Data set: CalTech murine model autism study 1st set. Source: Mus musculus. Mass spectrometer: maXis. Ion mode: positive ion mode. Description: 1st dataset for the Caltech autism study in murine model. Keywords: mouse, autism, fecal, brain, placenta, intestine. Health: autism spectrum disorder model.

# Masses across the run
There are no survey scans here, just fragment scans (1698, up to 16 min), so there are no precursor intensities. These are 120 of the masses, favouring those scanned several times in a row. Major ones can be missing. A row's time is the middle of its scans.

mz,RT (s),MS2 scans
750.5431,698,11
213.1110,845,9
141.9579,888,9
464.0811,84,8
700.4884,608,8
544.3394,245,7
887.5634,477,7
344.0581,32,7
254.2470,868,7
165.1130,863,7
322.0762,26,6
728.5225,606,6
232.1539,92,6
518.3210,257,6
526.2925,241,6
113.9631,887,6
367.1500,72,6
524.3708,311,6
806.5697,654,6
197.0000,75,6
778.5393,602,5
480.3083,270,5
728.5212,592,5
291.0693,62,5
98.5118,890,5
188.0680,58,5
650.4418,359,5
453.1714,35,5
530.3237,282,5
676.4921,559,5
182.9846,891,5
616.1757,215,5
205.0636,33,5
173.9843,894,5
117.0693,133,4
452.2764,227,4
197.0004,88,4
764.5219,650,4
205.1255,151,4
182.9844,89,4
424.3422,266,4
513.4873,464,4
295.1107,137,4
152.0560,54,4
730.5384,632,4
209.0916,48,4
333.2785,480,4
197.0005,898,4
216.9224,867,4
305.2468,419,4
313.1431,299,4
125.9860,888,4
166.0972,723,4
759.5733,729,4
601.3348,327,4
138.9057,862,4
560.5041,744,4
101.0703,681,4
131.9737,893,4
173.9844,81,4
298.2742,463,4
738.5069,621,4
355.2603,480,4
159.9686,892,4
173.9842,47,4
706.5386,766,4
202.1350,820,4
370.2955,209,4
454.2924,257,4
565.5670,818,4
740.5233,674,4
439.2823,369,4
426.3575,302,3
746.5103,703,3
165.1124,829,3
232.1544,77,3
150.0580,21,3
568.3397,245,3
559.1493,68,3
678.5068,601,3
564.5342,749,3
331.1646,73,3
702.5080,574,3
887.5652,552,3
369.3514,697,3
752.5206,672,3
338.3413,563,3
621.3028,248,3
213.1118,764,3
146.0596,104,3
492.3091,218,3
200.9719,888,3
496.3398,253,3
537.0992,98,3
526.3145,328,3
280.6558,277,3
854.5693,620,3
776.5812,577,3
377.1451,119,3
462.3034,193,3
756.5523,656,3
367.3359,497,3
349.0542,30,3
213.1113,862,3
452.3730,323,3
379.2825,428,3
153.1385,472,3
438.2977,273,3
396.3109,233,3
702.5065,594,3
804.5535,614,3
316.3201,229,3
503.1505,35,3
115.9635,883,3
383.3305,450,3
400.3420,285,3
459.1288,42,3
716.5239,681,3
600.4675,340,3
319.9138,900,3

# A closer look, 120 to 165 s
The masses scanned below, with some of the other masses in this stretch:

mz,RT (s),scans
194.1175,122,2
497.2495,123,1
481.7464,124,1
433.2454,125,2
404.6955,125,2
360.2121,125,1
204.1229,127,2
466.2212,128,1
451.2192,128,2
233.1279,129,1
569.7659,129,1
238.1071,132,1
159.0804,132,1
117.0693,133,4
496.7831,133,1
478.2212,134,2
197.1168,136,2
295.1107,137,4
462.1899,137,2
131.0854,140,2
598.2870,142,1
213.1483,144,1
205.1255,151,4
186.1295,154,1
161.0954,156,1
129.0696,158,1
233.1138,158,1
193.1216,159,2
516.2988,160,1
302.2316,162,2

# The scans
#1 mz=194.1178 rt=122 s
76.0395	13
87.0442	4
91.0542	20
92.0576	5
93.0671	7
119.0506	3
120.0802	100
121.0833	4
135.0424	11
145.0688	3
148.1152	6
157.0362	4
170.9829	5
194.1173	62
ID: Likely formula C11H15NO2 ([M+H]+, ion C11H16NO2+). This scan alone may not settle the call.
Peak assignments:
  m/z 76.0395 C2H6NO2+
  m/z 91.0542 C7H7+
  m/z 120.0802 C8H10N+
  m/z 194.1173 C11H16NO2+ precursor
Candidates for C11H15NO2 [M+H]+, with the chance of each:
  Ethyl L-phenylalanate, CCOC(=O)C(N)Cc1ccccc1: 12%
  COCCc1ccc(NC(C)=O)cc1 (in silico): 3%
  not listed: 85%

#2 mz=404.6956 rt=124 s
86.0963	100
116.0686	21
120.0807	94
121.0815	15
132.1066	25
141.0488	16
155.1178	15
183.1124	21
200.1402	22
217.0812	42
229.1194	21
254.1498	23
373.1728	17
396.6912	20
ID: Fragments with one fitting formula: 155.1178 C8H15N2O+, 120.0807 C8H10N+, 86.0963 C5H12N+. Commonly read as 120.0807 (phenylalanine immonium), 86.0963 (leucine or isoleucine immonium), though other structures fit.

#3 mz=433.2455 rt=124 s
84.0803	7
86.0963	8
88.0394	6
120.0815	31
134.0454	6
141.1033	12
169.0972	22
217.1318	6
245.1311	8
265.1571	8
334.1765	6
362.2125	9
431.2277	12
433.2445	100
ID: Fragments with one fitting formula: 88.0394 C3H6NO2+, 86.0963 C5H12N+, 84.0803 C5H10N+. Commonly read as 86.0963 (leucine or isoleucine immonium), 84.0803 (lysine or pipecolate immonium), though other structures fit.

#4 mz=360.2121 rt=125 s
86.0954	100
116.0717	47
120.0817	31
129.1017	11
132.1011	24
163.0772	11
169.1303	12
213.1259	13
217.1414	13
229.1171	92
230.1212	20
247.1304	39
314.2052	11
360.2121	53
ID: Likely formula C16H29N3O6 ([M+H]+, ion C16H30N3O6+).
Peak assignments:
  m/z 86.0954 C5H12N+
  m/z 129.1017 C6H13N2O+
  m/z 132.1011 C6H14NO2+
  m/z 229.1171 C10H17N2O4+
  m/z 247.1304 C13H17N3O2+•
  m/z 314.2052 C15H28N3O4+
  m/z 360.2121 C16H30N3O6+ precursor
Candidates for C16H29N3O6 [M+H]+, with the chance of each:
  Leu-Asp-Leu, CC(C)CC(N)C(=O)NC(CC(=O)O)C(=O)NC(CC(C)C)C(=O)O: 15%
  Leu-Asp-Ile, CCC(C)C(NC(=O)C(CC(=O)O)NC(=O)C(N)CC(C)C)C(=O)O: 12%
  Ile-Asp-Ile, CCC(C)C(N)C(=O)NC(CC(=O)O)C(=O)NC(C(=O)O)C(C)CC: 8%
  Asp-Ile-Leu, CCC(C)C(NC(=O)C(N)CC(=O)O)C(=O)NC(CC(C)C)C(=O)O: 8%
  Ile-Asp-Leu, CCC(C)C(N)C(=O)NC(CC(=O)O)C(=O)NC(CC(C)C)C(=O)O: 7%
  not listed: 50%

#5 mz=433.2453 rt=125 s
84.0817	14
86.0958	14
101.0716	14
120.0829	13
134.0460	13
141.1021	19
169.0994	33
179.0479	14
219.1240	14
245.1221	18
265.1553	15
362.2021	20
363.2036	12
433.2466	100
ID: Fragments with one fitting formula: 141.1021 C7H13N2O+, 86.0958 C5H12N+. Commonly read as 86.0958 (leucine or isoleucine immonium), though other structures fit.

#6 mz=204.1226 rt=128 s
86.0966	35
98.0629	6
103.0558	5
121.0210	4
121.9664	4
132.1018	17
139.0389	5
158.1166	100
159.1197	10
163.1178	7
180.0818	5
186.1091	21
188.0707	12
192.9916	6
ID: Composition C9H18NO4+; not identified further. Class: Carboxylic acids and derivatives. This scan alone may not settle the call.
Peak assignments:
  m/z 86.0966 C5H12N+
  m/z 132.1018 C6H14NO2+
  m/z 158.1166 C8H16NO2+

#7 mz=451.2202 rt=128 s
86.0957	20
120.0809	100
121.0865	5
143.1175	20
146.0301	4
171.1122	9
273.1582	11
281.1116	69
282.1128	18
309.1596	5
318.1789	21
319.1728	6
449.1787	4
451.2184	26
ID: Likely formula C21H30N4O7 ([M+H]+, ion C21H31N4O7+). Class: Polypeptides.
Peak assignments:
  m/z 86.0957 C5H12N+
  m/z 120.0809 C8H10N+
  m/z 143.1175 C7H15N2O+
  m/z 171.1122 C8H15N2O2+
  m/z 273.1582 C16H21N2O2+
  m/z 281.1116 C13H17N2O5+
  m/z 309.1596 C19H21N2O2+
  m/z 318.1789 C17H24N3O3+
  m/z 451.2184 C21H31N4O7+ precursor

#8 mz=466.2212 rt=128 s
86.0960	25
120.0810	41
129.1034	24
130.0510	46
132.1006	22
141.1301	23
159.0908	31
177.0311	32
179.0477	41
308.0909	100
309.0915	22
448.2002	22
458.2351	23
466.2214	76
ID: Fragments with one fitting formula: 159.0908 C10H11N2+, 120.0810 C8H10N+, 86.0960 C5H12N+. Commonly read as 159.0908 (tryptophan immonium), 120.0810 (phenylalanine immonium), 86.0960 (leucine or isoleucine immonium), though other structures fit.

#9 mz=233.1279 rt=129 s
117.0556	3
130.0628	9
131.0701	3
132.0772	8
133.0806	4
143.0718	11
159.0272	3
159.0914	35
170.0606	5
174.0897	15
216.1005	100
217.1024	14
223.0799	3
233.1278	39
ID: Likely formula C13H16N2O2 ([M+H]+, ion C13H17N2O2+). This scan alone may not settle the call.
Peak assignments:
  m/z 143.0718 C10H9N+•
  m/z 159.0914 C10H11N2+
  m/z 170.0606 C11H8NO+
  m/z 216.1005 C13H14NO2+
  m/z 233.1278 C13H17N2O2+ precursor
Candidates for C13H16N2O2 [M+H]+, with the chance of each:
  Tryptophan ethyl ester, CCOC(=O)C(N)Cc1c[nH]c2ccccc12: 22%
  not listed: 78%

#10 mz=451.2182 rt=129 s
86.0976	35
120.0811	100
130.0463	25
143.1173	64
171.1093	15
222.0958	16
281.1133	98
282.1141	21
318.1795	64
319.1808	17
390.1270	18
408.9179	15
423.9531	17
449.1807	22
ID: Best ion formula, uncertain: C21H31N4O7+.
Peak assignments:
  m/z 120.0811 C8H10N+
  m/z 143.1173 C7H15N2O+
  m/z 222.0958 C8H16NO6+
  m/z 281.1133 C13H17N2O5+
  m/z 318.1795 C17H24N3O3+

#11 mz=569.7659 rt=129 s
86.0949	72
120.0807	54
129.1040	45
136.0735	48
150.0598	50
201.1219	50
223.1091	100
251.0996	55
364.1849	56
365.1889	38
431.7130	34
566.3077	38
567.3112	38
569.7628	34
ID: Fragments with one fitting formula: 120.0807 C8H10N+. Commonly read as 120.0807 (phenylalanine immonium), though other structures fit.

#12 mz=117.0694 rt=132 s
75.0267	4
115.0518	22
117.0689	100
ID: Composition C9H9+; not identified further. This scan alone may not settle the call.

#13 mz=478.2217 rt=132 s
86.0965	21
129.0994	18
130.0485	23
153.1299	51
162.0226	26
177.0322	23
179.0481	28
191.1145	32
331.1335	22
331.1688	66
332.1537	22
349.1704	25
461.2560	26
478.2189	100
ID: Fragments with one fitting formula: 86.0965 C5H12N+. Commonly read as 86.0965 (leucine or isoleucine immonium), though other structures fit.

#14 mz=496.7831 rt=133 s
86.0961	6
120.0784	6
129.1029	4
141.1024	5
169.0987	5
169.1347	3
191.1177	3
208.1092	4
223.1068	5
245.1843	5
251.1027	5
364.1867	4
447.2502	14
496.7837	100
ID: Fragments with one fitting formula: 141.1024 C7H13N2O+, 86.0961 C5H12N+. Commonly read as 86.0961 (leucine or isoleucine immonium), though other structures fit.

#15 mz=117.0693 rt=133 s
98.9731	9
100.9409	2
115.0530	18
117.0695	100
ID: Composition C9H9+; not identified further. This scan alone may not settle the call.

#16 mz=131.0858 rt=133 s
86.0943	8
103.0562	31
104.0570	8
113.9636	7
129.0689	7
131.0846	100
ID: Composition C10H11+; not identified further. This scan alone may not settle the call.

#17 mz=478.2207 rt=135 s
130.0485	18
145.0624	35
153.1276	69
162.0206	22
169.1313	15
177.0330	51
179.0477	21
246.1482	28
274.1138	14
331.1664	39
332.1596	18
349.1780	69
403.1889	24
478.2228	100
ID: Neutral losses: C2H5NO2 to 403.1889, C5H7NO3 to 349.1780. Fragments with one fitting formula: 153.1276 C10H17O+.

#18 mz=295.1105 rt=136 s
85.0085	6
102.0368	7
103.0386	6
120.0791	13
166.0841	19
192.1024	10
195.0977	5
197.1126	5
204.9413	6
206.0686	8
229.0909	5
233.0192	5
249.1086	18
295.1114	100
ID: Best ion formula, uncertain: C14H19N2O3S+. This scan alone may not settle the call.

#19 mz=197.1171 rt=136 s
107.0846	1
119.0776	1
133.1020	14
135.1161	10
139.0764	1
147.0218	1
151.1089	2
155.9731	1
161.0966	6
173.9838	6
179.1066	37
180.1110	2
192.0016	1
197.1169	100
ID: [M+H]+ of C11H16O3, probably Loliolide, CC1(C)CC(O)CC2(C)OC(=O)C=C12. This scan alone may not settle the call.
Peak assignments:
  m/z 135.1161 C10H15+
  m/z 161.0966 C11H13O+
  m/z 179.1066 C11H15O2+
  m/z 197.1169 C11H17O3+ precursor
Candidates for C11H16O3 [M+H]+, with the chance of each:
  Loliolide, CC1(C)CC(O)CC2(C)OC(=O)C=C12: 81%
  not listed: 19%

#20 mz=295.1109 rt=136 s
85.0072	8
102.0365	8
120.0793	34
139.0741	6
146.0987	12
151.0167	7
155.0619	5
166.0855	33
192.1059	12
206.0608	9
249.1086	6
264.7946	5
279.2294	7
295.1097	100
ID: Best ion formula, uncertain: C14H19N2O3S+.

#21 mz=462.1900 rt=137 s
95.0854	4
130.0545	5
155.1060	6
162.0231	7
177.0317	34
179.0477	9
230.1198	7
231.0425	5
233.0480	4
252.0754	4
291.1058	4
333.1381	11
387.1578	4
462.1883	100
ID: Likely formula C19H31N3O8S ([M+H]+, ion C19H32N3O8S+). This scan alone may not settle the call.
Peak assignments:
  m/z 95.0854 C7H11+
  m/z 155.1060 C9H15O2+
  m/z 230.1198 C11H20NO2S+
  m/z 233.0480 C9H13O5S+
  m/z 252.0754 C14H10N3O2+
  m/z 291.1058 C12H19O8+
  m/z 333.1381 C18H23NO3S+•
  m/z 387.1578 C17H27N2O6S+
  m/z 462.1883 C19H32N3O8S+ precursor

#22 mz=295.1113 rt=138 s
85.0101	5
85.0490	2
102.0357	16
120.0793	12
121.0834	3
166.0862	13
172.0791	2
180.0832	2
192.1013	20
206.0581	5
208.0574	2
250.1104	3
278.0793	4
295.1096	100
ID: Best ion formula, uncertain: C14H19N2O3S+.

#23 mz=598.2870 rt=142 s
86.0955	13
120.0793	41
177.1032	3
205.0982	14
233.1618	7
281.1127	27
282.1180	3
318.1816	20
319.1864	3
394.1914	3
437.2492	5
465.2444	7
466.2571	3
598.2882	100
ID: Likely formula C30H39N5O8 ([M+H]+, ion C30H40N5O8+). Class: Polypeptides.
Peak assignments:
  m/z 86.0955 C5H12N+
  m/z 281.1127 C13H17N2O5+
  m/z 394.1914 C14H28N5O8+
  m/z 437.2492 C22H35N3O6+•
  m/z 465.2444 C23H35N3O7+•
  m/z 598.2882 C30H40N5O8+ precursor
Candidates for C30H39N5O8 [M+H]+, with the chance of each:
  CC(C)CC(NC(=O)CNC(=O)C(N)Cc1ccccc1)C(=O)NC(Cc1ccccc1)C(=O)NC(CC(=O)O)C(=O)O (in silico): 17%
  not listed: 83%

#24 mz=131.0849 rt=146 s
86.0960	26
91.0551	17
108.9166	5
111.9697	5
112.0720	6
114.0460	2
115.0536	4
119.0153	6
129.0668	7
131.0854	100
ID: Fragments with one fitting formula: 115.0536 C9H7+.

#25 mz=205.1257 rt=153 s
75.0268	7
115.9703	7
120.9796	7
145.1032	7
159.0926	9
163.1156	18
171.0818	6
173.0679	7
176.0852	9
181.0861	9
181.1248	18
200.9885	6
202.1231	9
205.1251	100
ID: Best ion formula, uncertain: C10H21O2S+. This scan alone may not settle the call.

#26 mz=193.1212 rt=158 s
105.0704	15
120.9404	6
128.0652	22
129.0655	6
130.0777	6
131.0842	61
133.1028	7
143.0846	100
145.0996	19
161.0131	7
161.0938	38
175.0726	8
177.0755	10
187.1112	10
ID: Composition C12H17O2+; not identified further. This scan alone may not settle the call.
Peak assignments:
  m/z 105.0704 C8H9+
  m/z 131.0842 C10H11+
  m/z 143.0846 C11H11+
Candidates for C12H16O2 [M+H]+, with the chance of each:
  5,5-dimethoxytricyclo[5.2.1.02,6]deca-3,8-diene, COC1(OC)C=CC2C3C=CC(C3)C21: 11%
  not listed: 89%

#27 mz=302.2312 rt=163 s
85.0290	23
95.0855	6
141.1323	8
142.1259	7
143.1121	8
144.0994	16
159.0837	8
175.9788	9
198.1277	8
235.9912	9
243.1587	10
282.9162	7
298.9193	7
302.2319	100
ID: Composition C16H32NO4+; not identified further. This scan alone may not settle the call.

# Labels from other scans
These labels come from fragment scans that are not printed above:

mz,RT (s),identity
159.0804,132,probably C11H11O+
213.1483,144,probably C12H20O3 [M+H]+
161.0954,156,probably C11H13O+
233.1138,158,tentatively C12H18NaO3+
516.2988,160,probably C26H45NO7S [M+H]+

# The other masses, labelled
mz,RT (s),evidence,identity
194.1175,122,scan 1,probably C11H15NO2 [M+H]+
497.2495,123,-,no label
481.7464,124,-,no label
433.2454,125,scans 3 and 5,no label
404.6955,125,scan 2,no label
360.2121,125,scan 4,probably C16H29N3O6 [M+H]+
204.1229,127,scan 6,probably C9H18NO4+
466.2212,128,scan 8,no label
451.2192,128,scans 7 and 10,probably C21H30N4O7 [M+H]+
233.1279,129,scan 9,probably C13H16N2O2 [M+H]+
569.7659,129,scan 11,no label
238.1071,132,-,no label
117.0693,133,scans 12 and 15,probably C9H9+
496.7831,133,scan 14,no label
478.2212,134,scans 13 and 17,no label
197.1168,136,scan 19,"likely Loliolide, C11H16O3 [M+H]+"
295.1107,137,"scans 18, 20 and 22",tentatively C14H19N2O3S+
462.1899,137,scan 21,probably C19H31N3O8S [M+H]+
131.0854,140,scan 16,probably C10H11+
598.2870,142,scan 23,probably C30H39N5O8 [M+H]+
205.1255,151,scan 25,tentatively C10H21O2S+
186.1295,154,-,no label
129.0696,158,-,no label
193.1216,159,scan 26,probably C12H17O2+
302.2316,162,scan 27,probably C16H32NO4+